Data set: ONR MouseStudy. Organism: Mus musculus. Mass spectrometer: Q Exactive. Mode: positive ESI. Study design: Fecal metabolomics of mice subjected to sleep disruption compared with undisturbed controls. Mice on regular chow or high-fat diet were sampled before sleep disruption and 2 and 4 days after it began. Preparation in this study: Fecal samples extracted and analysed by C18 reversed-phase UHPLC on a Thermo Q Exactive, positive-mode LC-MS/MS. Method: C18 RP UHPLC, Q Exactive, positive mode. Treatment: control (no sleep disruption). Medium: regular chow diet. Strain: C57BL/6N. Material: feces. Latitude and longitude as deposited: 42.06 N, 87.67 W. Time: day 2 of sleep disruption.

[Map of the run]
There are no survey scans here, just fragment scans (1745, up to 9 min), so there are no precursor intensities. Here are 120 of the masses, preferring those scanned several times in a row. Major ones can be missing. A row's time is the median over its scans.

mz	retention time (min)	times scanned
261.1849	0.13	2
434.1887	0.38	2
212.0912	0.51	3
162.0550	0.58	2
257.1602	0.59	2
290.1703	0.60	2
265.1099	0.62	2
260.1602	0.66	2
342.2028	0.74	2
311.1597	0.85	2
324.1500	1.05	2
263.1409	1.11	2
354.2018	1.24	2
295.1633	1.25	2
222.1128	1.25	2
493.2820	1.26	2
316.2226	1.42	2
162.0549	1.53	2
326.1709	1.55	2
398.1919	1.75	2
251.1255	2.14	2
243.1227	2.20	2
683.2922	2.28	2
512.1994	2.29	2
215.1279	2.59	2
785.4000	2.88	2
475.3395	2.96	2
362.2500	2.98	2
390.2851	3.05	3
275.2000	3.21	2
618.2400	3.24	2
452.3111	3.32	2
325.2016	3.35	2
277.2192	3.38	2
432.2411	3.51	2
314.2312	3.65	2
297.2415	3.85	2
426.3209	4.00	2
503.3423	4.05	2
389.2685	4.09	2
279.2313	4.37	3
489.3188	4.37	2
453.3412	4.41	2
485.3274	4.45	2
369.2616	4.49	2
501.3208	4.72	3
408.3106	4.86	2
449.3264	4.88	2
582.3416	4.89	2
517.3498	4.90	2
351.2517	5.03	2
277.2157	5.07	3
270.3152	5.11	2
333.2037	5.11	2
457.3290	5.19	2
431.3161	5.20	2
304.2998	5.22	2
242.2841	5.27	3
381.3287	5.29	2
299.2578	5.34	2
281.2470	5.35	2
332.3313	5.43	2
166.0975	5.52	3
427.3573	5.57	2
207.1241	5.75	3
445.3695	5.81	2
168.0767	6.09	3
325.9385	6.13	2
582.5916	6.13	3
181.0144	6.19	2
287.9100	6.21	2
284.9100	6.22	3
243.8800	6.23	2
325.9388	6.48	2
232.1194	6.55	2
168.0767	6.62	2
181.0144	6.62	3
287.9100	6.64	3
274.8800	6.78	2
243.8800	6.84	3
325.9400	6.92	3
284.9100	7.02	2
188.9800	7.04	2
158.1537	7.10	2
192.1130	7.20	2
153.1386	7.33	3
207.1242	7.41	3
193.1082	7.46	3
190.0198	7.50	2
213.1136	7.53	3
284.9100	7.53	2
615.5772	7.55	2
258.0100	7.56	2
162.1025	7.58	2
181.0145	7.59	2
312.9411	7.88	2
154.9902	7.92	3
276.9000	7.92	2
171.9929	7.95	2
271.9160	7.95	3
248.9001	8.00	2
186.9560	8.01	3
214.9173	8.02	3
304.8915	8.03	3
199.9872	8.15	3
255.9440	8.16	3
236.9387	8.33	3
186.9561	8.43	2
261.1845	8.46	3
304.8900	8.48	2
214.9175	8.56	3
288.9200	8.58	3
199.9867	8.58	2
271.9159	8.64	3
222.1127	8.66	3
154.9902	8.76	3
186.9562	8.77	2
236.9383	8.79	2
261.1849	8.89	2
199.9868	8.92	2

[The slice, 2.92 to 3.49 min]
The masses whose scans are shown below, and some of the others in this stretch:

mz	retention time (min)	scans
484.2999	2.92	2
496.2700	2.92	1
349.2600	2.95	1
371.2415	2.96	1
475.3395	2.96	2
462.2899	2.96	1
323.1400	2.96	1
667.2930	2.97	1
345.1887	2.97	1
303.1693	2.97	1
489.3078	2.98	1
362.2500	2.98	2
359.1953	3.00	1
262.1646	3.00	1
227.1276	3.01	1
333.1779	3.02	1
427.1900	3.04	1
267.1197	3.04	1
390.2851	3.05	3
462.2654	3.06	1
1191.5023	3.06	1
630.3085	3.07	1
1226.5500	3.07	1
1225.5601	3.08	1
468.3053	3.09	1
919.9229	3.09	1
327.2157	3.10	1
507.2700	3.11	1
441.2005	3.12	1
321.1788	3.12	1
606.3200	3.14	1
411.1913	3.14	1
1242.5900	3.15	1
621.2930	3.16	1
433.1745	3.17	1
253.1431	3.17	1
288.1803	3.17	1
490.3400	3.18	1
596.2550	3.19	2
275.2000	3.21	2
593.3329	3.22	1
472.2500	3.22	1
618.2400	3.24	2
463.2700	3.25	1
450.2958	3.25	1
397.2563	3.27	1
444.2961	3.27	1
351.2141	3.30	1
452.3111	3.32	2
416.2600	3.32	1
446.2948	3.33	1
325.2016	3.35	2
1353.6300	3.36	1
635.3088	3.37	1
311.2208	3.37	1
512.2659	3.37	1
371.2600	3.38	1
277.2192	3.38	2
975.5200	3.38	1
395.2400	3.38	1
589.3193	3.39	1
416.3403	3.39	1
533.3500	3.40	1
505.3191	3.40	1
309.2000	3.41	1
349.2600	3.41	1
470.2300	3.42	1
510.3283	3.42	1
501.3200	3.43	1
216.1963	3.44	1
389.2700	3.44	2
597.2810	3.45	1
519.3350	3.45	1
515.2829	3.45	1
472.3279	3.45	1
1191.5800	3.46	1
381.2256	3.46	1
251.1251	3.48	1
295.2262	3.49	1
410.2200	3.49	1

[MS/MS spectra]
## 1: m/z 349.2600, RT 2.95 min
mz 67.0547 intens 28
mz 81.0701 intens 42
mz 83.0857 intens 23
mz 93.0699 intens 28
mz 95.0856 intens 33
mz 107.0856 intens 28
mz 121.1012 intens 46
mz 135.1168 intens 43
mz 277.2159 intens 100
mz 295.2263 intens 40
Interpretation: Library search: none. No confident formula. By mass alone: 135.1168 C10H15+, 107.0856 C8H11+, 95.0856 C7H11+, 93.0699 C7H9+, 83.0857 C6H11+, 81.0701 C6H9+, 67.0547 C5H7+.

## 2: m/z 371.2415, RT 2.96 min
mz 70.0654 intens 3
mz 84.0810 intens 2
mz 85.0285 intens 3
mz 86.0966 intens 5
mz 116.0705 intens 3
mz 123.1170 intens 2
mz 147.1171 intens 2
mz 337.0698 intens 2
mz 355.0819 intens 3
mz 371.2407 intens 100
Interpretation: Ion formula probably C16H31N6O4+. The call may need more than this one scan.
Assigned peaks:
  371.2407 = precursor
  147.1171 = C11H15+
  123.1170 = C9H15+
  116.0705 = C5H10NO2+
  86.0966 = C5H12N+
  85.0285 = C4H5O2+
  84.0810 = C5H10N+
  70.0654 = C4H8N+

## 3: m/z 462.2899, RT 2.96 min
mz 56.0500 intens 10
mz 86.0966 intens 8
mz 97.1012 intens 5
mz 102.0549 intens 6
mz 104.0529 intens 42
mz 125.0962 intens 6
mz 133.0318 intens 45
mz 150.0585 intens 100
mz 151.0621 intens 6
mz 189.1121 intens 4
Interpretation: Ion formula probably C23H44NO6S+.
Assigned peaks:
  150.0585 = C5H12NO2S+
  133.0318 = C5H9O2S+
  125.0962 = C8H13O+
  104.0529 = C4H10NS+
  102.0549 = C4H8NO2+
  97.1012 = C7H13+
  86.0966 = C5H12N+
  56.0500 = C3H6N+

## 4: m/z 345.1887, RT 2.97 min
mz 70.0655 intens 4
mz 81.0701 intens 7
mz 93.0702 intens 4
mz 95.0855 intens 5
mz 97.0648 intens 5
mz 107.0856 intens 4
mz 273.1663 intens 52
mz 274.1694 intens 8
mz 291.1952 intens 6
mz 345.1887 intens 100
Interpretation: Likely formula C15H30O7 ([M+Na]+, ion C15H30NaO7+). This ion alone may not settle the call.
Assigned peaks:
  345.1887 = precursor
  273.1663 = C12H26NaO5+ (C3H4O2 lost)
  107.0856 = C8H11+
  97.0648 = C6H9O+
  95.0855 = C7H11+
  93.0702 = C7H9+
  81.0701 = C6H9+

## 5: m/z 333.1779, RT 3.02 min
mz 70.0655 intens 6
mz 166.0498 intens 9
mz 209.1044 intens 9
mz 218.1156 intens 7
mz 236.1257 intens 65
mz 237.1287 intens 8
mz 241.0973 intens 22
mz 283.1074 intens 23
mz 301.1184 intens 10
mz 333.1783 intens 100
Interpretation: Likely formula C16H26N2O4 ([M+Na]+, ion C16H26N2NaO4+).
Assigned peaks:
  333.1783 = precursor
  236.1257 = C11H19NNaO3+ (C5H7NO lost)
  218.1156 = C11H17NNaO2+ (C5H9NO2 lost)
  209.1044 = C11H15NO3+•
  166.0498 = C8H8NO3+ (C8H18NNaO lost)
  70.0655 = C4H8N+

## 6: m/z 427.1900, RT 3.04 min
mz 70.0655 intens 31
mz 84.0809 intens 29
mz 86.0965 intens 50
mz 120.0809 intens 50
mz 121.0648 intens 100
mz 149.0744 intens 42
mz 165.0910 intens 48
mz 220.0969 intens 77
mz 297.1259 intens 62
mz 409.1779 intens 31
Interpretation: Likely formula C20H30N2O6S ([M+H]+, ion C20H31N2O6S+). A better scan would help confirm this.
Assigned peaks:
  409.1779 = C20H29N2O5S+ (H2O lost)
  297.1259 = C14H21N2O3S+ (C6H10O3 lost)
  220.0969 = C12H14NO3+
  165.0910 = C10H13O2+
  149.0744 = C5H13N2OS+
  121.0648 = C8H9O+
  120.0809 = C8H10N+
  86.0965 = C5H12N+
  84.0809 = C5H10N+
  70.0655 = C4H8N+

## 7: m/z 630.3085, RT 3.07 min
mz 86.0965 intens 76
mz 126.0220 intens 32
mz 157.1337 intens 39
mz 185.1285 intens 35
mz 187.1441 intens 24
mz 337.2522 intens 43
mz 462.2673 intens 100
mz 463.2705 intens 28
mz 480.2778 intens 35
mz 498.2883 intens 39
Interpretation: The ion is C26H52N3O10S2+. This ion alone may not settle the call.
Assigned peaks:
  480.2778 = C22H42NO10+ (C4H10N2S2 lost)
  462.2673 = C22H40NO9+ (C4H12N2OS2 lost)
  187.1441 = C9H19N2O2+
  185.1285 = C9H17N2O2+
  157.1337 = C8H17N2O+
  126.0220 = C2H8NO3S+
  86.0965 = C5H12N+

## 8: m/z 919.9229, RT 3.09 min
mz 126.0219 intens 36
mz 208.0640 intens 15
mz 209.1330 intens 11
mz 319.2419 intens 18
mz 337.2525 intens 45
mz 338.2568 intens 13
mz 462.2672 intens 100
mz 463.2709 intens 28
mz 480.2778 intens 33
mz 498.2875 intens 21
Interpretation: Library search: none. No confident formula.

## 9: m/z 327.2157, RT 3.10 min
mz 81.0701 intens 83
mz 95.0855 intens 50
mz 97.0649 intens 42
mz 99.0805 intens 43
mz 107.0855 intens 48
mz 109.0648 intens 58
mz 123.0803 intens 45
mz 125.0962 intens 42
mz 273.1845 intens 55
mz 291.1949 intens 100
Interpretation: The ion is best explained as C18H31O5+.
Assigned peaks:
  291.1949 = C18H27O3+ (2 H2O lost)
  273.1845 = C18H25O2+ (3 H2O lost)
  125.0962 = C8H13O+
  123.0803 = C8H11O+
  109.0648 = C7H9O+
  107.0855 = C8H11+
  99.0805 = C6H11O+
  97.0649 = C6H9O+
  95.0855 = C7H11+
  81.0701 = C6H9+

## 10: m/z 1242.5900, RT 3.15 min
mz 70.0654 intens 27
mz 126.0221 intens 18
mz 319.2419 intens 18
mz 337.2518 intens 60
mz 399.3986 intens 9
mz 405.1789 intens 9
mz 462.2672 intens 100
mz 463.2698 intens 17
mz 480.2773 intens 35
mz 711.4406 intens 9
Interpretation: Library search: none. No confident formula. By mass alone: 70.0654 C4H8N+.

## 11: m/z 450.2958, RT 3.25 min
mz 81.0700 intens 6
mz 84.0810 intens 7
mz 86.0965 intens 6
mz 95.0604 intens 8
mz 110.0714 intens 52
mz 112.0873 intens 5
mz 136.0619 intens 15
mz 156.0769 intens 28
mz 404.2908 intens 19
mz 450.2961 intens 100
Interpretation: Likely formula C24H39N3O5 ([M+H]+, ion C24H40N3O5+).
Assigned peaks:
  450.2961 = precursor
  404.2908 = C23H38N3O3+ (CH2O2 lost)
  156.0769 = C6H10N3O2+
  112.0873 = C5H10N3+
  110.0714 = C5H8N3+
  95.0604 = C5H7N2+
  86.0965 = C5H12N+
  84.0810 = C5H10N+
  81.0700 = C6H9+

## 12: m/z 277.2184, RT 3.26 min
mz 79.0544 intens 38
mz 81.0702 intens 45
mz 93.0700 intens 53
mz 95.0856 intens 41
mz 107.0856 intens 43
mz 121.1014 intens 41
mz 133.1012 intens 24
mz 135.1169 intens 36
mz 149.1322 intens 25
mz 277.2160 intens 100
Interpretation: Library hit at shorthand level: FA 18:4 | C18H28O2 | [M+H]+.
Assigned peaks:
  277.2160 = precursor
  149.1322 = C11H17+ (C7H12O2 lost)
  135.1169 = C10H15+ (C8H14O2 lost)
  133.1012 = C10H13+ (C8H16O2 lost)
  107.0856 = C8H11+ (C10H18O2 lost)
  95.0856 = C7H11+ (C11H18O2 lost)
  93.0700 = C7H9+ (C11H20O2 lost)
  81.0702 = C6H9+ (C12H20O2 lost)
  79.0544 = C6H7+ (C12H22O2 lost)

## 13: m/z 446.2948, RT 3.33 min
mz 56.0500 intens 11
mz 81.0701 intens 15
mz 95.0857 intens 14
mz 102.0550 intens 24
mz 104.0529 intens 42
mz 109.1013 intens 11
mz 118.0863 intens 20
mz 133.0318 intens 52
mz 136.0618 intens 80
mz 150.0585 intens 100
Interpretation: Likely formula C23H43NO5S ([M+H]+, ion C23H44NO5S+).
Assigned peaks:
  150.0585 = C5H12NO2S+
  133.0318 = C5H9O2S+
  118.0863 = C5H12NO2+
  109.1013 = C8H13+
  104.0529 = C4H10NS+
  102.0550 = C4H8NO2+
  95.0857 = C7H11+
  81.0701 = C6H9+
  56.0500 = C3H6N+

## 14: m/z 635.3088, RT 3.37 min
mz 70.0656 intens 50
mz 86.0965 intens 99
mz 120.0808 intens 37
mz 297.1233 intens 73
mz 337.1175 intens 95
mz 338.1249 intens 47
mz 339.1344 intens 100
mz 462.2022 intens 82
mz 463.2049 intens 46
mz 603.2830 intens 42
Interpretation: Likely formula C34H42N4O8 ([M+H]+, ion C34H43N4O8+).
Structure candidates for C34H42N4O8 [M+H]+, most likely first:
  CCC1=C(C)C(Cc2[nH]c(C3c4[nH]c(CC5NC(=O)C(C)=C5CCO)c(C)c4C(=O)C3C(=O)OC)c(CCC(=O)O)c2C)NC1=O (in silico) (0.12)
  not listed (0.88)
Assigned peaks:
  603.2830 = C33H39N4O7+ (CH4O lost)
  463.2049 = C23H31N2O8+ (C11H12N2 lost)
  462.2022 = C26H28N3O5+ (C8H15NO3 lost)
  339.1344 = C19H19N2O4+
  338.1249 = C16H20NO7+
  337.1175 = C19H17N2O4+
  297.1233 = C17H17N2O3+
  120.0808 = C8H10N+
  86.0965 = C5H12N+
  70.0656 = C4H8N+

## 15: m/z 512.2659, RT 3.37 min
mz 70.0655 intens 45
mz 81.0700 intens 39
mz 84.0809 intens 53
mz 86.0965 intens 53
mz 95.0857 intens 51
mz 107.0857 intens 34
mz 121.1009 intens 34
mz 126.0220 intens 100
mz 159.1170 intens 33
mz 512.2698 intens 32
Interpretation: The ion is C26H42NO7S+.
Assigned peaks:
  512.2698 = precursor
  159.1170 = C12H15+
  126.0220 = C2H8NO3S+
  107.0857 = C8H11+
  95.0857 = C7H11+
  86.0965 = C5H12N+
  84.0809 = C5H10N+
  81.0700 = C6H9+
  70.0655 = C4H8N+

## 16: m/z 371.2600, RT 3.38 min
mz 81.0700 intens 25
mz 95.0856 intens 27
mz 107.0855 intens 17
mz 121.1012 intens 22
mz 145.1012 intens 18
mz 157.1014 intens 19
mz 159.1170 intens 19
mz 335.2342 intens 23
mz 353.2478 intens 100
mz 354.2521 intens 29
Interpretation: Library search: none. No confident formula. By mass alone: 159.1170 C12H15+, 157.1014 C12H13+, 145.1012 C11H13+, 107.0855 C8H11+, 95.0856 C7H11+, 81.0700 C6H9+.

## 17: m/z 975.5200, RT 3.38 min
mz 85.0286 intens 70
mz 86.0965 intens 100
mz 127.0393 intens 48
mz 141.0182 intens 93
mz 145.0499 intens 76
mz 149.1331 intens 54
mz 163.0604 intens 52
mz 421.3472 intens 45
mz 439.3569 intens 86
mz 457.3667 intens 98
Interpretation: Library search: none. No confident formula. By mass alone: 149.1331 C11H17+, 86.0965 C5H12N+, 85.0286 C4H5O2+.

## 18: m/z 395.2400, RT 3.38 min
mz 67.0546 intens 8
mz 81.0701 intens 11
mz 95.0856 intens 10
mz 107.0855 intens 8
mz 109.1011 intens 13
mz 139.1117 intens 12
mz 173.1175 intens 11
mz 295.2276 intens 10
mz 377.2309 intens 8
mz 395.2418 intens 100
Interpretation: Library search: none. No confident formula. Mass differences fit H2O to 377.2309. By mass alone: 109.1011 C8H13+, 107.0855 C8H11+, 95.0856 C7H11+, 81.0701 C6H9+, 67.0546 C5H7+.

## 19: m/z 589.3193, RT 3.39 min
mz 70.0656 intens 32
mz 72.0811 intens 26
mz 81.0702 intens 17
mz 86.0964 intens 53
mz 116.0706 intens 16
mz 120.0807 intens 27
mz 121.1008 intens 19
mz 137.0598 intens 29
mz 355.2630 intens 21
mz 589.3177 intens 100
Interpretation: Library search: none. No confident formula. By mass alone: 120.0807 C8H10N+, 116.0706 C5H10NO2+, 86.0964 C5H12N+, 81.0702 C6H9+, 72.0811 C4H10N+, 70.0656 C4H8N+.

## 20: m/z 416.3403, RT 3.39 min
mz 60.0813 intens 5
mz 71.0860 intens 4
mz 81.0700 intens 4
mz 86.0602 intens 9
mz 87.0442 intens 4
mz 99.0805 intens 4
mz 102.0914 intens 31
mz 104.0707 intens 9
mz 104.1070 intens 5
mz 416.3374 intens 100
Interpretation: Ion formula probably C23H46NO5+. A better scan would help confirm this.
Assigned peaks:
  416.3374 = precursor
  104.1070 = C5H14NO+
  104.0707 = C4H10NO2+
  102.0914 = C5H12NO+
  99.0805 = C6H11O+
  87.0442 = C4H7O2+
  86.0602 = C4H8NO+
  81.0700 = C6H9+
  71.0860 = C5H11+
  60.0813 = C3H10N+

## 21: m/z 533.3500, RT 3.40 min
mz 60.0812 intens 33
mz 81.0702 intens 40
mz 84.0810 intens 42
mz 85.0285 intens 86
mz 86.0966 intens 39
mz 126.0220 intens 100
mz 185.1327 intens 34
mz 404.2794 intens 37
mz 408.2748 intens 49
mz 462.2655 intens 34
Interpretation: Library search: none. No confident formula. By mass alone: 86.0966 C5H12N+, 85.0285 C4H5O2+, 84.0810 C5H10N+, 81.0702 C6H9+, 60.0812 C3H10N+.

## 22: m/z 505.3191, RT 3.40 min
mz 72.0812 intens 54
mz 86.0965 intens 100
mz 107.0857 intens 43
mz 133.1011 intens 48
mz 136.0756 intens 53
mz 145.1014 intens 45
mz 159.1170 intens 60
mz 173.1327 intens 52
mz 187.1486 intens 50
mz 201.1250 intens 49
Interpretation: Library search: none. No confident formula. By mass alone: 173.1327 C13H17+, 159.1170 C12H15+, 145.1014 C11H13+, 133.1011 C10H13+, 107.0857 C8H11+, 86.0965 C5H12N+, 72.0812 C4H10N+.

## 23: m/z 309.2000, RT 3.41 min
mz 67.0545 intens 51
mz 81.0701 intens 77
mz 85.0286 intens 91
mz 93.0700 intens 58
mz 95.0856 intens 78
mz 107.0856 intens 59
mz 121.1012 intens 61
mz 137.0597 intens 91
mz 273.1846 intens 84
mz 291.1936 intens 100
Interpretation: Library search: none. No confident formula. By mass alone: 107.0856 C8H11+, 95.0856 C7H11+, 93.0700 C7H9+, 85.0286 C4H5O2+, 81.0701 C6H9+, 67.0545 C5H7+.

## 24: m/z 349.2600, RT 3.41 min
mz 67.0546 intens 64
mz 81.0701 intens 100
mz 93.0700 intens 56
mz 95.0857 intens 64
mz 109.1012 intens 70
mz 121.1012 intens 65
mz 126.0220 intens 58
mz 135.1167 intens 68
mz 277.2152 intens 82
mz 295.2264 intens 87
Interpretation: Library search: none. Tentative formulas, best first: C19H33N4O2+ 0.22. By mass alone: 135.1167 C10H15+, 109.1012 C8H13+, 95.0857 C7H11+, 93.0700 C7H9+, 81.0701 C6H9+, 67.0546 C5H7+.

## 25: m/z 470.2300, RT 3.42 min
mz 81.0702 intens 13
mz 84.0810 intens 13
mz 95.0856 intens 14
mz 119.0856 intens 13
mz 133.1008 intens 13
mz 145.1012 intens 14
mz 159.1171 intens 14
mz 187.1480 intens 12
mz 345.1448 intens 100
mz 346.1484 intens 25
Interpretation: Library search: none. No confident formula. By mass alone: 159.1171 C12H15+, 145.1012 C11H13+, 133.1008 C10H13+, 119.0856 C9H11+, 95.0856 C7H11+, 84.0810 C5H10N+, 81.0702 C6H9+.

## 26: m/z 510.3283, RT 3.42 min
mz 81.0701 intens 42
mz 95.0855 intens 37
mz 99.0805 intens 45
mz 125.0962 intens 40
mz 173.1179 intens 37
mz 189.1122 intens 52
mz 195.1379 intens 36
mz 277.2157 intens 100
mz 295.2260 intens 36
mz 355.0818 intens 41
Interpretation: Likely formula C24H44O10 ([M+NH4]+, ion C24H48NO10+).
Assigned peaks:
  277.2157 = C18H29O2+
  195.1379 = C12H19O2+
  189.1122 = C9H17O4+
  173.1179 = C9H17O3+
  125.0962 = C8H13O+
  99.0805 = C6H11O+
  95.0855 = C7H11+
  81.0701 = C6H9+

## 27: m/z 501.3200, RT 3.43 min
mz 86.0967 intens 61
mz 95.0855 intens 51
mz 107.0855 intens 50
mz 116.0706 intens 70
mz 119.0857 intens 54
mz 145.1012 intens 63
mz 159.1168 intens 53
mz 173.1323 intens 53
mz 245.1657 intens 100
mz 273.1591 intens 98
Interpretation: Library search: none. No confident formula. By mass alone: 173.1323 C13H17+, 159.1168 C12H15+, 145.1012 C11H13+, 119.0857 C9H11+, 116.0706 C5H10NO2+, 107.0855 C8H11+, 95.0855 C7H11+, 86.0967 C5H12N+.

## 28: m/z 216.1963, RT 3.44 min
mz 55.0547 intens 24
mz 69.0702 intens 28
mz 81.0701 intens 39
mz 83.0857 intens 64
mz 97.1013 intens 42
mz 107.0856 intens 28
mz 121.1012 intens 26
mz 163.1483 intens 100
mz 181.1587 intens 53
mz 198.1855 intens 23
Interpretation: The ion is C12H26NO2+.
Assigned peaks:
  198.1855 = C12H24NO+ (H2O lost)
  181.1587 = C12H21O+ (H2O + NH3 lost)
  163.1483 = C12H19+ (2 H2O + NH3 lost)
  107.0856 = C8H11+
  97.1013 = C7H13+ (C5H13NO2 lost)
  83.0857 = C6H11+ (C6H15NO2 lost)
  81.0701 = C6H9+
  69.0702 = C5H9+ (C7H17NO2 lost)
  55.0547 = C4H7+ (C8H19NO2 lost)

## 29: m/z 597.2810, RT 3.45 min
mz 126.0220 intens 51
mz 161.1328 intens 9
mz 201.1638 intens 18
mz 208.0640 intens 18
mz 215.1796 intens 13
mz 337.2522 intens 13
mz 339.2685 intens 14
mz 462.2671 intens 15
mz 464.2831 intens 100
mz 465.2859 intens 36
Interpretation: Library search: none. No confident formula. By mass alone: 161.1328 C12H17+.

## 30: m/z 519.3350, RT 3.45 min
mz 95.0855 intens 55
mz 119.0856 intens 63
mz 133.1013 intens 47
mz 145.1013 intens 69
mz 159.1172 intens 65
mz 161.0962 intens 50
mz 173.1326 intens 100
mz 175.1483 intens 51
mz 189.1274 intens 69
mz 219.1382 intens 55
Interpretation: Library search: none. No confident formula. By mass alone: 173.1326 C13H17+, 159.1172 C12H15+, 145.1013 C11H13+, 133.1013 C10H13+, 119.0856 C9H11+, 95.0855 C7H11+.

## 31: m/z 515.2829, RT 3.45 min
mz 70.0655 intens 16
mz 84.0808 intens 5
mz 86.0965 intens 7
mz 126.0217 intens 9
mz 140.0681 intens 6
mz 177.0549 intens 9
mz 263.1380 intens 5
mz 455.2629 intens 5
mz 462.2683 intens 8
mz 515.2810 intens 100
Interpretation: Elutes with scan 26, and together they fit one molecule, C24H44O10, as [M+NH4]+ there and [M+Na]+ here. From this scan alone: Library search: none. No confident formula. Mass differences fit C2H4O2 to 455.2629. By mass alone: 86.0965 C5H12N+, 84.0808 C5H10N+, 70.0655 C4H8N+.

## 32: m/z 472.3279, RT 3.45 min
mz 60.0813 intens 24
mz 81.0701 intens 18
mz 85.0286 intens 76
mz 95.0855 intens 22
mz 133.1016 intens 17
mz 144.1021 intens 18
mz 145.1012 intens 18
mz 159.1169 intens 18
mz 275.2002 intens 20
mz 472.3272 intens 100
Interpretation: Likely formula C25H45NO7 ([M+H]+, ion C25H46NO7+).
Assigned peaks:
  472.3272 = precursor
  159.1169 = C12H15+
  145.1012 = C11H13+
  144.1021 = C7H14NO2+
  133.1016 = C10H13+
  95.0855 = C7H11+
  85.0286 = C4H5O2+
  81.0701 = C6H9+
  60.0813 = C3H10N+

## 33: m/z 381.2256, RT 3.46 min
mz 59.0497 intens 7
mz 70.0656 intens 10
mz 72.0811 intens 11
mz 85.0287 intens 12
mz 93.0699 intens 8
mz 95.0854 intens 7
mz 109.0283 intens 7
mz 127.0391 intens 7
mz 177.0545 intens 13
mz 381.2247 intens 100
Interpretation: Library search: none. No confident formula. By mass alone: 95.0854 C7H11+, 93.0699 C7H9+, 85.0287 C4H5O2+, 72.0811 C4H10N+, 70.0656 C4H8N+, 59.0497 C3H7O+.

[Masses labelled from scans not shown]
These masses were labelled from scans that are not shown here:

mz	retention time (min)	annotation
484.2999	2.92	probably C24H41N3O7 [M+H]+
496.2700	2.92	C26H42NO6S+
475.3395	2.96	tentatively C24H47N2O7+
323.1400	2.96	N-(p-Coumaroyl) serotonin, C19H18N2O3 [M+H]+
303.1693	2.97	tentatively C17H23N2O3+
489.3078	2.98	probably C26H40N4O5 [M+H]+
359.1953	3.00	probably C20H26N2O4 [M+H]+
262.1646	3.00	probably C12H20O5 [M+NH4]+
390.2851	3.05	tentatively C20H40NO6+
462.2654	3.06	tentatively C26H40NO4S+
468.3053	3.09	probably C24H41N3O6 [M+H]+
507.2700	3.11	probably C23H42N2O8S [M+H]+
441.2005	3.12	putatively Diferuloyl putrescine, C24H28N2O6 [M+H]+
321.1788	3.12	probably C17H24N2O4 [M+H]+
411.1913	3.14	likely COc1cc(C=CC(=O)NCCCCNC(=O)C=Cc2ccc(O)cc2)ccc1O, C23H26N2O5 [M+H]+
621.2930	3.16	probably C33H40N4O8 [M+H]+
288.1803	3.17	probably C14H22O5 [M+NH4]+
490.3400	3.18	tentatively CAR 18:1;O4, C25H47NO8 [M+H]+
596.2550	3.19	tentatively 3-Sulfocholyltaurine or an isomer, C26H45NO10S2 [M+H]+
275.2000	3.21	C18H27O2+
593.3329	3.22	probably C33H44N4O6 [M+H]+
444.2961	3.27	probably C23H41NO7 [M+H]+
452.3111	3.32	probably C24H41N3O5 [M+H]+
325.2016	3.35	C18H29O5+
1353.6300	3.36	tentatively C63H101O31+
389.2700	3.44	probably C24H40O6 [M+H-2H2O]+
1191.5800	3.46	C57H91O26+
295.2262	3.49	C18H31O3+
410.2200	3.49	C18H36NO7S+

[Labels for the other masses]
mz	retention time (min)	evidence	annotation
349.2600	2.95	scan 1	unassigned
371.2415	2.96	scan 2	tentatively C16H31N6O4+
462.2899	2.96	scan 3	tentatively C23H44NO6S+
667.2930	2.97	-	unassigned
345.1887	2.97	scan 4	probably C15H30O7 [M+Na]+
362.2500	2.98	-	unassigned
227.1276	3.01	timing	probably [M+H-H2O]+ of the molecule that gives 262.1646 (C12H20O5)
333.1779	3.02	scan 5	probably C16H26N2O4 [M+Na]+
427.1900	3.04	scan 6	probably C20H30N2O6S [M+H]+
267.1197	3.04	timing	probably [M+Na]+ of the molecule that gives 262.1646 (C12H20O5)
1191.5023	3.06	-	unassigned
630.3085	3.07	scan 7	probably C26H52N3O10S2+
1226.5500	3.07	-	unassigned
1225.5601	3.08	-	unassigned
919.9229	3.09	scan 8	unassigned
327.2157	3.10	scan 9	C18H31O5+
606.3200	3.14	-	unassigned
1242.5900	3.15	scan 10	unassigned
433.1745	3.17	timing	probably [M+Na]+ of the molecule that gives 411.1913 (C23H26N2O5)
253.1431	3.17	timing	probably [M+H-H2O]+ of the molecule that gives 288.1803 (C14H22O5)
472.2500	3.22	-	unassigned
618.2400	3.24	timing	probably [M+Na]+ of the molecule that gives 596.2550 (tentatively 3-Sulfocholyltaurine or an isomer)
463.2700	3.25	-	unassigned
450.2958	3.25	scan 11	probably C24H39N3O5 [M+H]+
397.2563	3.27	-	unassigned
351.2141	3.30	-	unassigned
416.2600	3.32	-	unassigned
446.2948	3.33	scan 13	probably C23H43NO5S [M+H]+
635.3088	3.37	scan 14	probably C34H42N4O8 [M+H]+
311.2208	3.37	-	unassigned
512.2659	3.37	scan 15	C26H42NO7S+
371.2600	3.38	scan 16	unassigned
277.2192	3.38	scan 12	putatively FA 18:4, C18H28O2 [M+H]+
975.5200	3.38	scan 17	unassigned
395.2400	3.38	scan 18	unassigned
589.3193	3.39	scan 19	unassigned
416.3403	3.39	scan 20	tentatively C23H46NO5+
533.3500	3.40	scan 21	unassigned
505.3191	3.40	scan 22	unassigned
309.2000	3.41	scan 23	unassigned
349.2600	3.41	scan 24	unassigned
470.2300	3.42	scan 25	unassigned
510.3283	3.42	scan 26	probably C24H44O10 [M+NH4]+
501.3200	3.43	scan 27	unassigned
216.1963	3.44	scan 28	C12H26NO2+
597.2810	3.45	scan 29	unassigned
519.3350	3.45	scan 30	unassigned
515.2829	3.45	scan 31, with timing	probably [M+Na]+ of the molecule that gives 510.3283 (C24H44O10)
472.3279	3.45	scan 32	probably C25H45NO7 [M+H]+
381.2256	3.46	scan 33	unassigned
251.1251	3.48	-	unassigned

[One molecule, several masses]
- At 3.00 min, 3 masses probably come from one molecule, C12H20O5: 262.1646 [M+NH4]+, 267.1197 [M+Na]+ and 227.1276 [M+H-H2O]+.
- At 3.14 min, 2 masses probably come from one molecule, likely COc1cc(C=CC(=O)NCCCCNC(=O)C=Cc2ccc(O)cc2)ccc1O (C23H26N2O5): 411.1913 [M+H]+ and 433.1745 [M+Na]+.
- At 3.17 min, 2 masses probably come from one molecule, C14H22O5: 288.1803 [M+NH4]+ and 253.1431 [M+H-H2O]+.
- At 3.19 min, 2 masses probably come from one molecule, tentatively 3-Sulfocholyltaurine or an isomer (C26H45NO10S2): 596.2550 [M+H]+ and 618.2400 [M+Na]+.
- At 3.42 min, 2 masses probably come from one molecule, C24H44O10: 510.3283 [M+NH4]+ and 515.2829 [M+Na]+.